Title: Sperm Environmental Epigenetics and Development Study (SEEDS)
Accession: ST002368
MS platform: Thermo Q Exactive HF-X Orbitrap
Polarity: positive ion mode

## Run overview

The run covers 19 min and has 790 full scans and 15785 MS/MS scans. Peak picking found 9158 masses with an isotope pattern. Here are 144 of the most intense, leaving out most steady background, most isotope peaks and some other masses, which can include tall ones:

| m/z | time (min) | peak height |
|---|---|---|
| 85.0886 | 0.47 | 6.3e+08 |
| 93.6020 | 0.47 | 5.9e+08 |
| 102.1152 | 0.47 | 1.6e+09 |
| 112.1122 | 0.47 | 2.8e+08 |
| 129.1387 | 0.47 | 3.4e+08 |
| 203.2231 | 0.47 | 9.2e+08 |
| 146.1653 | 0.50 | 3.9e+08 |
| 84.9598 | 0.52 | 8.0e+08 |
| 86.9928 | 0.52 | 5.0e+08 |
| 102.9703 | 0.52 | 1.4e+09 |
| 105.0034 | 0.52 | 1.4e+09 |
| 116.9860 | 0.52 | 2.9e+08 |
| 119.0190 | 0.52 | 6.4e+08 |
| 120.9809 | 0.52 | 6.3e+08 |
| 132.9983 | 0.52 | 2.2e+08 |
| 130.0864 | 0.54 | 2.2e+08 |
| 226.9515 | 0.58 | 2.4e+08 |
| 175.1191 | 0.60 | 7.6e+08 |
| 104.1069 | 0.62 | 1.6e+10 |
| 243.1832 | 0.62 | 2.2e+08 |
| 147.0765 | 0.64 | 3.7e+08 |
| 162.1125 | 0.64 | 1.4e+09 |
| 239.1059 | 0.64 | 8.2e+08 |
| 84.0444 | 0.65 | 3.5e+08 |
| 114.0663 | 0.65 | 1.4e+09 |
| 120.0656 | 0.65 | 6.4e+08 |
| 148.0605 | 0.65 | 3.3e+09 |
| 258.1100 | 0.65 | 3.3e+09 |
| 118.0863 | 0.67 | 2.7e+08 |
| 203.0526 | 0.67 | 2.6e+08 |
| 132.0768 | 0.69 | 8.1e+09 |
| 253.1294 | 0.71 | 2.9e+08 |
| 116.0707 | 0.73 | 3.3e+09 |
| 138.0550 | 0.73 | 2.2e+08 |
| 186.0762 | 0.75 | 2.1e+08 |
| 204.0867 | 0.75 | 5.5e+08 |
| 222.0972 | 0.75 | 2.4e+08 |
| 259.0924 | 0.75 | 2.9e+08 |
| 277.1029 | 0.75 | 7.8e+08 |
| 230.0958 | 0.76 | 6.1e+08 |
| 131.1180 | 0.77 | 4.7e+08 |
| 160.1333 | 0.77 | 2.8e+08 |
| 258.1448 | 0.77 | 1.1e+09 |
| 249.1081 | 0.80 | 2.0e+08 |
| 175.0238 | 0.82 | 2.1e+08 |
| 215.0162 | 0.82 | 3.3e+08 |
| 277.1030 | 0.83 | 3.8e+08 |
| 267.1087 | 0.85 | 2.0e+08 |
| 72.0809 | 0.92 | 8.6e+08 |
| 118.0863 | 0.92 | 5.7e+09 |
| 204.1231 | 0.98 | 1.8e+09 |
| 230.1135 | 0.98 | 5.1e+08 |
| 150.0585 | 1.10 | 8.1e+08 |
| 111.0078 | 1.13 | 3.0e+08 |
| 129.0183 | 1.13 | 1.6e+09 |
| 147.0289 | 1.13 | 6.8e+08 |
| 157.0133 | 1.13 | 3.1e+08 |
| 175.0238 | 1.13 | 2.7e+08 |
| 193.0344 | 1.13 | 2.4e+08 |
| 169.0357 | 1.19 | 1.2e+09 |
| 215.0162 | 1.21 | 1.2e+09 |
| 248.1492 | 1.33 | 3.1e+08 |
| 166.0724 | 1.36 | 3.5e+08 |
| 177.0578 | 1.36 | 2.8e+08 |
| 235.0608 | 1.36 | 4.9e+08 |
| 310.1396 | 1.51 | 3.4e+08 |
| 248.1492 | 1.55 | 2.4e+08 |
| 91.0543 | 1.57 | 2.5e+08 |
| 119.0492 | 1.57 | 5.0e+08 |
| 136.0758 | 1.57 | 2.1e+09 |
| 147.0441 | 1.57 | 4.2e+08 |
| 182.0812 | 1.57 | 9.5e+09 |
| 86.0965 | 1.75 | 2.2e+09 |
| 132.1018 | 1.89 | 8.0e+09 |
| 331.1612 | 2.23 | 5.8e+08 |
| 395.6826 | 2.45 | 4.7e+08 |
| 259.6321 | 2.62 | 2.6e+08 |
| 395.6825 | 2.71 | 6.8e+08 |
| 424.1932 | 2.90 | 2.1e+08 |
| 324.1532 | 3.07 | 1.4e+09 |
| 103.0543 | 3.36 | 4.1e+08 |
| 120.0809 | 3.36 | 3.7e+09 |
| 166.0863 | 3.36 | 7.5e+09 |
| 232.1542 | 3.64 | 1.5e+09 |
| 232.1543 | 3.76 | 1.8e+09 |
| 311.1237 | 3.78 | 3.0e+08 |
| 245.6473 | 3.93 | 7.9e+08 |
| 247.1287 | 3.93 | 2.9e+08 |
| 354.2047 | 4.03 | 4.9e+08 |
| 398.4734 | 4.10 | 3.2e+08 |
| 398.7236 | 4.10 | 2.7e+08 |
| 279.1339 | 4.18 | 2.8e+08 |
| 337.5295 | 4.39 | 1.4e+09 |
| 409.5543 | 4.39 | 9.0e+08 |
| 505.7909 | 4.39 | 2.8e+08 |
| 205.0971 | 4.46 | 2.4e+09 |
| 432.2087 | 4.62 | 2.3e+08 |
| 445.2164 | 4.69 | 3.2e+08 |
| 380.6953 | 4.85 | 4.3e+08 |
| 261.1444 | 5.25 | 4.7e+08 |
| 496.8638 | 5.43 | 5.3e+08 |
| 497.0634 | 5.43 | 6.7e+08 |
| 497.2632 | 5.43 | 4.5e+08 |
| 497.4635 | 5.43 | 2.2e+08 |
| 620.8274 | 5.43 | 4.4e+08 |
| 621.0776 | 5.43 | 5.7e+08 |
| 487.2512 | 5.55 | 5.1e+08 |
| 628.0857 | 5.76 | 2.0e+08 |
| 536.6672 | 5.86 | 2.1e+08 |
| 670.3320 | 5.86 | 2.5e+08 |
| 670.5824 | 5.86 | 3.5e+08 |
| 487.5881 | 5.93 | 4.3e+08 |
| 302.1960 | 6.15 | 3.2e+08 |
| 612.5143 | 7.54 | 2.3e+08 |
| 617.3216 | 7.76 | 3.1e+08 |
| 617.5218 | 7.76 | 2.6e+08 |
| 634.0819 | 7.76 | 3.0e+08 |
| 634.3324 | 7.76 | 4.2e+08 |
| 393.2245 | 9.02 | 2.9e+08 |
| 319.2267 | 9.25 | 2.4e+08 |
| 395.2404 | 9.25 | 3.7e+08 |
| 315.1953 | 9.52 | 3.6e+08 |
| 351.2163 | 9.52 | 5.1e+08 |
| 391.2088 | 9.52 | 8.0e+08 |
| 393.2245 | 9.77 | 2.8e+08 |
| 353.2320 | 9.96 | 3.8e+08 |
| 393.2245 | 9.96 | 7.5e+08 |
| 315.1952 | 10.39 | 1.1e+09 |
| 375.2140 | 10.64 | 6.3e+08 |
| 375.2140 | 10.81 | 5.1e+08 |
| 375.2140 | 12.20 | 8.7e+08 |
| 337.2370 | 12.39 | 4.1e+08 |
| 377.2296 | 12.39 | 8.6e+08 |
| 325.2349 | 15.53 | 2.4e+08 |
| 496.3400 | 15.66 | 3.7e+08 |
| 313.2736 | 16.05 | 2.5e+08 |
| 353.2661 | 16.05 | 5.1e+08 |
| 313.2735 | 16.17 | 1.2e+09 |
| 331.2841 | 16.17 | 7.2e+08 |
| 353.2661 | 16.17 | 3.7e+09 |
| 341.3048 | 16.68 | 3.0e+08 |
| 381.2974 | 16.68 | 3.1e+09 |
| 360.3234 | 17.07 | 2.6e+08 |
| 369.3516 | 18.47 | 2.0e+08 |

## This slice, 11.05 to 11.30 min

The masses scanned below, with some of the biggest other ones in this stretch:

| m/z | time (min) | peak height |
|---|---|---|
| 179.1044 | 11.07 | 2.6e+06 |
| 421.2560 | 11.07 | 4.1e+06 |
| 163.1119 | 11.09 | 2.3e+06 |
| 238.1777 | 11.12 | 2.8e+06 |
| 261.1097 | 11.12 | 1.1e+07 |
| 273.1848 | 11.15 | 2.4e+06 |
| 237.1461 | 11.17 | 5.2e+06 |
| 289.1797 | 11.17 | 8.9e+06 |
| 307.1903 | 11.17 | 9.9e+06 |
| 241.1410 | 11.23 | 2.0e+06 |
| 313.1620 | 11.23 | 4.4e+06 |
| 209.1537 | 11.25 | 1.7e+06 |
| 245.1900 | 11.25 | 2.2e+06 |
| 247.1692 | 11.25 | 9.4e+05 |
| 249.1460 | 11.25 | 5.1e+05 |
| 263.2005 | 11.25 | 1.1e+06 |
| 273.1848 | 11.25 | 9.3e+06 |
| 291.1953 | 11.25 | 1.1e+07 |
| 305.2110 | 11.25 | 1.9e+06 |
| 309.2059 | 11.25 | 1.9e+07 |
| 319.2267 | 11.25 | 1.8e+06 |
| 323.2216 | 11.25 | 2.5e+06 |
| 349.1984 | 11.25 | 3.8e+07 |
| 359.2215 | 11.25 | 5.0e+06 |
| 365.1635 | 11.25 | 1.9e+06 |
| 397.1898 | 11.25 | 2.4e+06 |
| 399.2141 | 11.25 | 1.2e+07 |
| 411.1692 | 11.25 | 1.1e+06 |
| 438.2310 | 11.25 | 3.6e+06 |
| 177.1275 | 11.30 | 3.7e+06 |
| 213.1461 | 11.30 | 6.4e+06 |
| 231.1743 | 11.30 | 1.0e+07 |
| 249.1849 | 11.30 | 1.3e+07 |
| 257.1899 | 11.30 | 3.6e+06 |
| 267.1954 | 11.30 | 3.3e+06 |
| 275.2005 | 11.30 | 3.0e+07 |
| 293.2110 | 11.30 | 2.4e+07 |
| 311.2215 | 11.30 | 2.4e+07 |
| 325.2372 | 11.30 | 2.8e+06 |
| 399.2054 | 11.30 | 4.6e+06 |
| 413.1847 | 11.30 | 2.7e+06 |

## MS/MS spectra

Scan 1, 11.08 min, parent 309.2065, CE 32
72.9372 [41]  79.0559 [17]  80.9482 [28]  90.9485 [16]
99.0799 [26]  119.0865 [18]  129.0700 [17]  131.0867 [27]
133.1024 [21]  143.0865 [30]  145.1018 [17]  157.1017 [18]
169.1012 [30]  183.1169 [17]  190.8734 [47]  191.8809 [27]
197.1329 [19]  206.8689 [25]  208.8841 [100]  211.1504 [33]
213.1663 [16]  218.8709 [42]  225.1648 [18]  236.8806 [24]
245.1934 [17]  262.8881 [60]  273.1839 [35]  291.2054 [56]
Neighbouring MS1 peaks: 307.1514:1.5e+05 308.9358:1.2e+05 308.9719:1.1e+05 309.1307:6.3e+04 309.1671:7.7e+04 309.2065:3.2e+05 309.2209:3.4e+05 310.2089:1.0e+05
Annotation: The ion is C18H29O4+. This scan alone may not settle the call. The spectrum may be mixed.

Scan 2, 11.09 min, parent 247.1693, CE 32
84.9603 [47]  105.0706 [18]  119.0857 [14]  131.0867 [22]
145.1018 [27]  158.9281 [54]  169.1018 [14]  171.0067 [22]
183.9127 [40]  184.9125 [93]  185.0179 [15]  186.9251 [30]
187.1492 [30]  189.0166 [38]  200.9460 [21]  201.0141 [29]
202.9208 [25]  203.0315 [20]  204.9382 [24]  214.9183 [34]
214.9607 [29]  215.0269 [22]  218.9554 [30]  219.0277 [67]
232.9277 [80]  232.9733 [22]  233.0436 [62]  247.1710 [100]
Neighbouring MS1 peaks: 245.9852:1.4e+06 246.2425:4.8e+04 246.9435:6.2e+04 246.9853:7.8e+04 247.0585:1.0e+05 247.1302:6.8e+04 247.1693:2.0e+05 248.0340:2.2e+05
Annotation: Mass differences fit C2H4O2 to 187.1492. Fragments with one fitting formula: 145.1018 C11H13+, 119.0857 C9H11+. No formula scored well. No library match. The spectrum may be mixed.

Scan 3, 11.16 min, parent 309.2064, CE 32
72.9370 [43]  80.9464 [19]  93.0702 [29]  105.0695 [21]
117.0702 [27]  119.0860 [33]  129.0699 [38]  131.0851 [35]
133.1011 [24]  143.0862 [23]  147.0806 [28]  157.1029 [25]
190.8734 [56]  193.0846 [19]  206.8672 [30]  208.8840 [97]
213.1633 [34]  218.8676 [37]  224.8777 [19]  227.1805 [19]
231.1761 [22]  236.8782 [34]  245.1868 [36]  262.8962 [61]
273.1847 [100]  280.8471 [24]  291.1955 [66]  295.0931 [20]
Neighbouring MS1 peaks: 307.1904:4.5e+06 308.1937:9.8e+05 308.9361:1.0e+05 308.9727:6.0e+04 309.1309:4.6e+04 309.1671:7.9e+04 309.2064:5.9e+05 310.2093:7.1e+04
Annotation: Mass differences fit H2O to 291.1955, 2 H2O to 273.1847. Fragments with one fitting formula: 133.1011 C10H13+, 131.0851 C10H11+, 119.0860 C9H11+, 117.0702 C9H9+, 105.0695 C8H9+, 93.0702 C7H9+. No formula scored well. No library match.

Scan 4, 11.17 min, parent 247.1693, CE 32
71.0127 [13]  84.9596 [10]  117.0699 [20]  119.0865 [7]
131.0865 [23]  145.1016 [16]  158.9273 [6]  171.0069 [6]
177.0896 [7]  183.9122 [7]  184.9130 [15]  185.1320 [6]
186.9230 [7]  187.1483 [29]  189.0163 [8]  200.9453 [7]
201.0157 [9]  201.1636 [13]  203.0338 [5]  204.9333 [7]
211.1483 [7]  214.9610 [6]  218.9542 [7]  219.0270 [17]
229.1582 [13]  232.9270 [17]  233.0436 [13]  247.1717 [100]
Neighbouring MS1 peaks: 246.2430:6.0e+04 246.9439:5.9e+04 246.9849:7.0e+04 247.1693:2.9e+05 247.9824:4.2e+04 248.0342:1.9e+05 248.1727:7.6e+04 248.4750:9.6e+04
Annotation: Mass differences fit H2O to 229.1582, 2 H2O to 211.1483, CH2O2 to 201.1636, C2H4O2 to 187.1483. Fragments with one fitting formula: 145.1016 C11H13+, 117.0699 C9H9+, 71.0127 C3H3O2+. No formula scored well. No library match.

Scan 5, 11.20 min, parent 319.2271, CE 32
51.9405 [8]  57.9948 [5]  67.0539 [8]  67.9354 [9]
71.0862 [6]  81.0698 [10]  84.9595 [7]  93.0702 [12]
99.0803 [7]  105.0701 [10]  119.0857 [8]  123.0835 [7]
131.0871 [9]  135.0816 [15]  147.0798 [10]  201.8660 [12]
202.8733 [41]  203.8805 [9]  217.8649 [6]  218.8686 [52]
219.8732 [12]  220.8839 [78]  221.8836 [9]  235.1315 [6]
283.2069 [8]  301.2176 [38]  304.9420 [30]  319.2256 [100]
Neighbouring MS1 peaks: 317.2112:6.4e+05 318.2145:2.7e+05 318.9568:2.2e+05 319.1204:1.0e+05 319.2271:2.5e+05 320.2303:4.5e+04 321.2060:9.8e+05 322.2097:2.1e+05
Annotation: The ion is C20H31O3+. This scan alone may not settle the call. Much of the strong signal is not assigned to this ion. The spectrum may be mixed.

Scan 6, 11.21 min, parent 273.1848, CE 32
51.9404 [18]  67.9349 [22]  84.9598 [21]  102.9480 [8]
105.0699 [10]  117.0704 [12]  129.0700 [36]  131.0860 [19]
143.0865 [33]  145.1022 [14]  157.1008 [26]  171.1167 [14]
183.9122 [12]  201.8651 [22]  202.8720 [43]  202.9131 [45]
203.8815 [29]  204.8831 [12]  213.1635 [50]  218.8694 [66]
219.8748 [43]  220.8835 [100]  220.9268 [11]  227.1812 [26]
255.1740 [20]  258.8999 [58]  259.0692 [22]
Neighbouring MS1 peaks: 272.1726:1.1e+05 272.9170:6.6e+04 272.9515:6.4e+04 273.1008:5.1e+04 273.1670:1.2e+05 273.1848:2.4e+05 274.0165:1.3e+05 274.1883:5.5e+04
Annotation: Mass differences fit C2H4O2 to 213.1635. Fragments with one fitting formula: 171.1167 C13H15+, 157.1008 C12H13+, 131.0860 C10H11+, 129.0700 C10H9+, 117.0704 C9H9+, 105.0699 C8H9+. No formula scored well. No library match. The spectrum may be mixed.

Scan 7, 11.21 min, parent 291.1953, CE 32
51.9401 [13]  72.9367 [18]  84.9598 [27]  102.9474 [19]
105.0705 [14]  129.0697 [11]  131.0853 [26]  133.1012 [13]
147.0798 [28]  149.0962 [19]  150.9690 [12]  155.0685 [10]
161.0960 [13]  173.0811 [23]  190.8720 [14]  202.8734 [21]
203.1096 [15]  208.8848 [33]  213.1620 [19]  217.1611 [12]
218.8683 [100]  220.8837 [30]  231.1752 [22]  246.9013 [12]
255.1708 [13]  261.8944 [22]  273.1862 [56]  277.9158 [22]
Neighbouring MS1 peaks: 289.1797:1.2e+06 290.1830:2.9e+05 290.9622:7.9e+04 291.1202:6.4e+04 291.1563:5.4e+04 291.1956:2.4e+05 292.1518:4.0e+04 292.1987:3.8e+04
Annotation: Ion formula probably C18H27O3+.

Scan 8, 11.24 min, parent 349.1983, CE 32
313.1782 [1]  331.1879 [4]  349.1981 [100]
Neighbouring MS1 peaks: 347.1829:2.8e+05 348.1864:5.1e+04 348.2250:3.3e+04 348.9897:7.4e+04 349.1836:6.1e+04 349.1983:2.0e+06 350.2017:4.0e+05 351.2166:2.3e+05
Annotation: Ion formula probably C18H30NaO5+. This scan alone may not settle the call.
Annotated peaks: 331.1879: C18H28NaO4+ (loss of H2O) | 349.1981: precursor

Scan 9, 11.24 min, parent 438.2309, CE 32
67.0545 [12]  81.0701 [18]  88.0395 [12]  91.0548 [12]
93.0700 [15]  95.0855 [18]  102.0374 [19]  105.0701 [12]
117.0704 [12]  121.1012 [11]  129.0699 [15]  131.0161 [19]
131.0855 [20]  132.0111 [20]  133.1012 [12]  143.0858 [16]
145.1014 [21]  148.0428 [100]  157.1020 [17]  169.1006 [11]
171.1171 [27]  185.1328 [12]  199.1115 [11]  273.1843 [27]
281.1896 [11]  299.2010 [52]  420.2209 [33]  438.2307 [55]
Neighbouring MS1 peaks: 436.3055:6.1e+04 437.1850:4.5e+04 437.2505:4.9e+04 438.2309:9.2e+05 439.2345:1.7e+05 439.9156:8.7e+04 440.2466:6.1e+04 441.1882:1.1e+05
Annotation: The ion is C23H36NO5S+.
Annotated peaks: 67.0545: C5H7+ | 81.0701: C6H9+ | 88.0395: C3H6NO2+ | 91.0548: C7H7+ | 93.0700: C7H9+ | 95.0855: C7H11+ | 102.0374: C4H8NS+ | 105.0701: C8H9+ | 117.0704: C9H9+ | 121.1012: C9H13+ | 129.0699: C10H9+ | 131.0161: C5H7O2S+ | 131.0855: C10H11+ | 132.0111: C4H6NO2S+ | 133.1012: C10H13+ | 143.0858: C11H11+ | 145.1014: C11H13+ | 148.0428: C5H10NO2S+ | 157.1020: C12H13+ | 169.1006: C13H13+ | 171.1171: C13H15+ | 185.1328: C14H17+ | 199.1115: C14H15O+ | 273.1843: C18H25O2+ | 281.1896: C20H25O+ | 299.2010: C20H27O2+ | 420.2209: C23H34NO4S+ (loss of H2O) | 438.2307: precursor

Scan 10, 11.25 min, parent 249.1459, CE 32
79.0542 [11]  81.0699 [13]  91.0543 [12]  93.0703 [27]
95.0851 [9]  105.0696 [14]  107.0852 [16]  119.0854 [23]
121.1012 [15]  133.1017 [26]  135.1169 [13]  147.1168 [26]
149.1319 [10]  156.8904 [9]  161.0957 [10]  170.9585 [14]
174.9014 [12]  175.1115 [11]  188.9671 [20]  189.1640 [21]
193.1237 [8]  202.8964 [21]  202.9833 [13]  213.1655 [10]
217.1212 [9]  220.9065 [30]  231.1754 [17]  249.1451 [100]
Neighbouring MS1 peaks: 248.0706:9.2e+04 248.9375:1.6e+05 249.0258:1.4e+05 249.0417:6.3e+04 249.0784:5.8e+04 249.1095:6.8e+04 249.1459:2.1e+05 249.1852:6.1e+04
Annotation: C13H22NaO3+; most likely C13H22O3 as [M+Na]+. No structure assigned. Another ion of the same compound would help confirm this. The spectrum may be mixed.
Annotated peaks: 79.0542: C6H7+ | 81.0699: C6H9+ | 91.0543: C7H7+ | 93.0703: C7H9+ | 95.0851: C7H11+ | 105.0696: C8H9+ | 107.0852: C8H11+ | 119.0854: C9H11+ | 121.1012: C9H13+ | 133.1017: C10H13+ | 135.1169: C10H15+ | 147.1168: C11H15+ | 149.1319: C11H17+ | 161.0957: C11H13O+ | 175.1115: C12H15O+ | 249.1451: precursor

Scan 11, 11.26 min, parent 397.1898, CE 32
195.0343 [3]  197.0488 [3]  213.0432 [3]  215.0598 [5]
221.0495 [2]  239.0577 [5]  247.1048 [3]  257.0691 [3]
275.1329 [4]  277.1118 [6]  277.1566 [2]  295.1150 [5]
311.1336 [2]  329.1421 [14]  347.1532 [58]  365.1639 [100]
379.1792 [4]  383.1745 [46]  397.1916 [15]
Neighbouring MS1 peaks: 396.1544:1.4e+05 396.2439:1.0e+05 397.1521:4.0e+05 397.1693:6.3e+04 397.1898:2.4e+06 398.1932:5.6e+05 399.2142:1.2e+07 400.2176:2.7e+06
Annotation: Mass differences fit CH4O to 365.1639. Tentative formulas, best first: C18H29N4O4S+, score 0.30. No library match.

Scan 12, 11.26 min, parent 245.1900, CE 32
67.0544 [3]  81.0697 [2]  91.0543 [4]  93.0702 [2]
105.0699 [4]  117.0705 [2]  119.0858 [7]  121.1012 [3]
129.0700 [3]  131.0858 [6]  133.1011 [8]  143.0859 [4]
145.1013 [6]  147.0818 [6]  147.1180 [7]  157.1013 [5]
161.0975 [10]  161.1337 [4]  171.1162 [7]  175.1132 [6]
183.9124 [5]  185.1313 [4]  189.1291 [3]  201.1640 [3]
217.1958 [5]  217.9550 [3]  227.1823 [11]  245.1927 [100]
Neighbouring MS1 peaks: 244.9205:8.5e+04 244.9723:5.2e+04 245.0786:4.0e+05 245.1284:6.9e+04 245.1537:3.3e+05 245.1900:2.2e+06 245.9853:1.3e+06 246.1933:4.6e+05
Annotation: Mass differences fit CO to 217.1958. Fragments with one fitting formula: 157.1013 C12H13+, 145.1013 C11H13+, 143.0859 C11H11+, 133.1011 C10H13+, 131.0858 C10H11+, 129.0700 C10H9+, 121.1012 C9H13+, 119.0858 C9H11+, 117.0705 C9H9+, 105.0699 C8H9+, 93.0702 C7H9+, 91.0543 C7H7+, 81.0697 C6H9+, 67.0544 C5H7+. No formula scored well. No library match.

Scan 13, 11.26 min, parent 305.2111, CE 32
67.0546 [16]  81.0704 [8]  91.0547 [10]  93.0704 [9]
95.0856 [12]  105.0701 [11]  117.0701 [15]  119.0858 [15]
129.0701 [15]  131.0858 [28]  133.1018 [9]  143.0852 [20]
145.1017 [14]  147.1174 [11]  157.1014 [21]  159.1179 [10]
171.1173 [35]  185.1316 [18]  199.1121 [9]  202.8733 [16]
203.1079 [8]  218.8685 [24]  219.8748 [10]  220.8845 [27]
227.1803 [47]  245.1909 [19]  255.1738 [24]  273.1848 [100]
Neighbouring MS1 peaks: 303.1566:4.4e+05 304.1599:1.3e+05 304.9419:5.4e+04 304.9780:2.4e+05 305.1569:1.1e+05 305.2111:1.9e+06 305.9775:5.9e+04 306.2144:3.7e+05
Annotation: The ion is C19H29O3+.
Annotated peaks: 67.0546: C5H7+ | 81.0704: C6H9+ | 91.0547: C7H7+ | 93.0704: C7H9+ | 95.0856: C7H11+ | 105.0701: C8H9+ | 117.0701: C9H9+ | 119.0858: C9H11+ | 129.0701: C10H9+ | 131.0858: C10H11+ | 133.1018: C10H13+ | 143.0852: C11H11+ | 145.1017: C11H13+ | 147.1174: C11H15+ | 157.1014: C12H13+ | 159.1179: C12H15+ | 171.1173: C13H15+ | 227.1803: C17H23+ (loss of C2H6O3) | 245.1909: C17H25O+ (loss of C2H4O2) | 255.1738: C18H23O+ | 273.1848: C18H25O2+ (loss of CH4O)

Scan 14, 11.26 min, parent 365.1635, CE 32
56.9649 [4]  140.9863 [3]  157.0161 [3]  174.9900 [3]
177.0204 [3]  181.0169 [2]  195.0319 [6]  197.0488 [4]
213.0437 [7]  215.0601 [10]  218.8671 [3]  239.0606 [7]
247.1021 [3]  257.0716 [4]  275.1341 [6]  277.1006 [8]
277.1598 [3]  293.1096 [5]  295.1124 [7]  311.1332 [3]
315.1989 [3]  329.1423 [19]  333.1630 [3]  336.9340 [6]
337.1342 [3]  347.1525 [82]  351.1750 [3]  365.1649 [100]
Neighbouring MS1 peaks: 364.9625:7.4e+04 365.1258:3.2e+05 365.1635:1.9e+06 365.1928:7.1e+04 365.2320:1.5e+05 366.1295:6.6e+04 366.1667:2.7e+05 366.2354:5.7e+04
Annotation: Mass differences fit H2O to 347.1525, 2 H2O to 329.1423. No formula scored well. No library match.

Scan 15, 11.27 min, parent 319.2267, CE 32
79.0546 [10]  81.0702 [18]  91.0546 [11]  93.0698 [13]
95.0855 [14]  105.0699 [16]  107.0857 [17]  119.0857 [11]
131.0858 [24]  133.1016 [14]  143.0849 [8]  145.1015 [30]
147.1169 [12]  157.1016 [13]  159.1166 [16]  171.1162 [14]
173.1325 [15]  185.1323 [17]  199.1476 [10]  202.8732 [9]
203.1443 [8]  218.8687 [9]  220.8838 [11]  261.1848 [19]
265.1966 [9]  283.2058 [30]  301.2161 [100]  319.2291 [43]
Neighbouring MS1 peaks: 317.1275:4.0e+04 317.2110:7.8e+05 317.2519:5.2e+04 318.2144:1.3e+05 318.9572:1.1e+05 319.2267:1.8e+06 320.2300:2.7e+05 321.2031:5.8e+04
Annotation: The ion is C20H31O3+.
Annotated peaks: 79.0546: C6H7+ | 81.0702: C6H9+ | 91.0546: C7H7+ | 93.0698: C7H9+ | 95.0855: C7H11+ | 105.0699: C8H9+ | 107.0857: C8H11+ | 119.0857: C9H11+ | 131.0858: C10H11+ | 133.1016: C10H13+ | 143.0849: C11H11+ | 145.1015: C11H13+ | 147.1169: C11H15+ | 157.1016: C12H13+ | 159.1166: C12H15+ | 171.1162: C13H15+ | 173.1325: C13H17+ | 185.1323: C14H17+ | 199.1476: C15H19+ | 261.1848: C17H25O2+ (loss of C3H6O) | 283.2058: C20H27O+ (loss of 2 H2O) | 301.2161: C20H29O2+ (loss of H2O) | 319.2291: precursor

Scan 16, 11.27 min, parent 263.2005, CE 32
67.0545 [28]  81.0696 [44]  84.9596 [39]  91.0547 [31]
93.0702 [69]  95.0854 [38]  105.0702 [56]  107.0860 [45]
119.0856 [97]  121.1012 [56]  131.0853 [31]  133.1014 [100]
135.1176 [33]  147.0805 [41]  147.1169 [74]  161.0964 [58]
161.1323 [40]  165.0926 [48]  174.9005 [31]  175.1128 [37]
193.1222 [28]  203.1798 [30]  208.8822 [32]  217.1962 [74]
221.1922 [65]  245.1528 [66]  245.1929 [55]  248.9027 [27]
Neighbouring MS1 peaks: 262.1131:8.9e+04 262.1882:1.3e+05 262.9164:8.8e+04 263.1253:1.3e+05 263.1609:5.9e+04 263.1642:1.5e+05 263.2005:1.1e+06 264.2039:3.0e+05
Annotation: Mass differences fit CH2O2 to 217.1962, C2H4O2 to 203.1798. Tentative formulas, best first: C17H27O2+, score 0.78. If C17H27O2+: assigned ions: 217.1962 C16H25+, 203.1798 C15H23+, 193.1222 C12H17O2+, 175.1128 C12H15O+, 161.1323 C12H17+, 161.0964 C11H13O+, 147.1169 C11H15+, 147.0805 C10H11O+, 135.1176 C10H15+, 133.1014 C10H13+, 131.0853 C10H11+, 121.1012 C9H13+, 119.0856 C9H11+, 107.0860 C8H11+, 105.0702 C8H9+, 95.0854 C7H11+, 93.0702 C7H9+, 91.0547 C7H7+, 81.0696 C6H9+, 67.0545 C5H7+. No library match.

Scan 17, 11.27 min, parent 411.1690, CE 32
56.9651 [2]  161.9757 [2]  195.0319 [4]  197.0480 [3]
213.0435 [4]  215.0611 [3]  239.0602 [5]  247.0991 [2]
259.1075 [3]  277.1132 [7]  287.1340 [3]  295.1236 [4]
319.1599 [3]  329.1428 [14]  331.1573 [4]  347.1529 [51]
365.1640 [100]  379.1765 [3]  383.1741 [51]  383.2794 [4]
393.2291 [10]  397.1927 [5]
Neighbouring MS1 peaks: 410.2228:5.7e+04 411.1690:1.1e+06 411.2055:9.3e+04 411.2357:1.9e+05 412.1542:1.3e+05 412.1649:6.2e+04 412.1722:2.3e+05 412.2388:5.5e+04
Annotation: Mass differences fit CO to 383.1741, CH2O2 to 365.1640, CH2O2 + H2O to 347.1529. Tentative formulas, best first: C18H27N4O5S+, score 0.14. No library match.

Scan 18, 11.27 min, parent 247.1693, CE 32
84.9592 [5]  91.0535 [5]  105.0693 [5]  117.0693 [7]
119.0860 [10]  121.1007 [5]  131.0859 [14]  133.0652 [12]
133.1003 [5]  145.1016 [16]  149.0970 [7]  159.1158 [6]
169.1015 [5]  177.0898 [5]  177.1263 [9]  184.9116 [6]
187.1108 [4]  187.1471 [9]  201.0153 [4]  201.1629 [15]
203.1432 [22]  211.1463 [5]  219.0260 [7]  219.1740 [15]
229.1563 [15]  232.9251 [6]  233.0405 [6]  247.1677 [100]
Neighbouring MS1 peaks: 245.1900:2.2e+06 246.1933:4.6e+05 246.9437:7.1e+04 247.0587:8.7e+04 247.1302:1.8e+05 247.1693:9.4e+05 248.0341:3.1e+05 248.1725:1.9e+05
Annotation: Mass differences fit CO to 219.1740, CH2O2 to 201.1629, C2H4O2 to 187.1471. Fragments with one fitting formula: 145.1016 C11H13+, 131.0859 C10H11+, 121.1007 C9H13+, 119.0860 C9H11+. No formula scored well. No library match.

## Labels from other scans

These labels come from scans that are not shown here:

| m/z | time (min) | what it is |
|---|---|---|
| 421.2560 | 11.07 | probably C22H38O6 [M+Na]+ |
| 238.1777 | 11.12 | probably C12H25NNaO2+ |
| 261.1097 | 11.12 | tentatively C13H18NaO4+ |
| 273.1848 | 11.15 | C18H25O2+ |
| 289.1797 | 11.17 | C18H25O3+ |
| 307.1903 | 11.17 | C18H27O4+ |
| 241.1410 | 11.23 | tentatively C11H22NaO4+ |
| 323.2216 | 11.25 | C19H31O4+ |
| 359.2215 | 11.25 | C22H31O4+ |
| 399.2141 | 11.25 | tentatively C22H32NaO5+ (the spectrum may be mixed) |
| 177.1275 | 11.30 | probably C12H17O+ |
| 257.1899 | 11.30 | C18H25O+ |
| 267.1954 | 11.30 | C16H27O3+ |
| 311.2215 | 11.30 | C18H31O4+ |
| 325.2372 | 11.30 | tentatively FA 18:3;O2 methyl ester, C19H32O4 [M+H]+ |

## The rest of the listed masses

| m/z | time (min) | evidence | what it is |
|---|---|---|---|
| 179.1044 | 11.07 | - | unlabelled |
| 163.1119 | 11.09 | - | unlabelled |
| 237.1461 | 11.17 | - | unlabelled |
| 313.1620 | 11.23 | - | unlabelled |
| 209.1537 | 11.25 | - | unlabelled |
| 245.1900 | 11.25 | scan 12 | unlabelled |
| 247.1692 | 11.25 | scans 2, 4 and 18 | unlabelled |
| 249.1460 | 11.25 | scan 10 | probably C13H22O3 [M+Na]+ (the spectrum may be mixed) |
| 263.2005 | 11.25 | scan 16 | unlabelled |
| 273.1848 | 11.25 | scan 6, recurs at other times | unlabelled (perhaps background, or a peak's tail) |
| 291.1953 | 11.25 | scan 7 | tentatively C18H27O3+ |
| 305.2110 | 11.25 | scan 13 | C19H29O3+ |
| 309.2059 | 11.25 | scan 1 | probably C18H29O4+ (the spectrum may be mixed) |
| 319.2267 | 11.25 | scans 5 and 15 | probably C20H31O3+ (the spectrum may be mixed) |
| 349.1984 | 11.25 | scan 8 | tentatively C18H30NaO5+ |
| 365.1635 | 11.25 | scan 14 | unlabelled |
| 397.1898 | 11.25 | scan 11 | unlabelled |
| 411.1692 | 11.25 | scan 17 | unlabelled |
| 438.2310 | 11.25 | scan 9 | C23H36NO5S+ |
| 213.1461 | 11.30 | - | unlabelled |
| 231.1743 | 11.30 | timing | probably [M+H-2H2O]+ of the molecule that gives 267.1954 (C16H26O3) |
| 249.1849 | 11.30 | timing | probably [M+H-H2O]+ of the molecule that gives 267.1954 (C16H26O3) |
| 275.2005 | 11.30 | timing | probably [M+H-2H2O]+ of the molecule that gives 311.2215 (C18H30O4) |
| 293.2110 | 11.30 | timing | probably [M+H-H2O]+ of the molecule that gives 311.2215 (C18H30O4) |
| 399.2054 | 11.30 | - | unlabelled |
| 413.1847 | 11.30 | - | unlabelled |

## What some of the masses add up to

- At 11.30 min, 3 masses probably come from one molecule, C18H30O4: 311.2215 [M+H]+, 293.2110 [M+H-H2O]+ and 275.2005 [M+H-2H2O]+.
- At 11.30 min, 3 masses probably come from one molecule, C16H26O3: 267.1954 [M+H]+, 249.1849 [M+H-H2O]+ and 231.1743 [M+H-2H2O]+.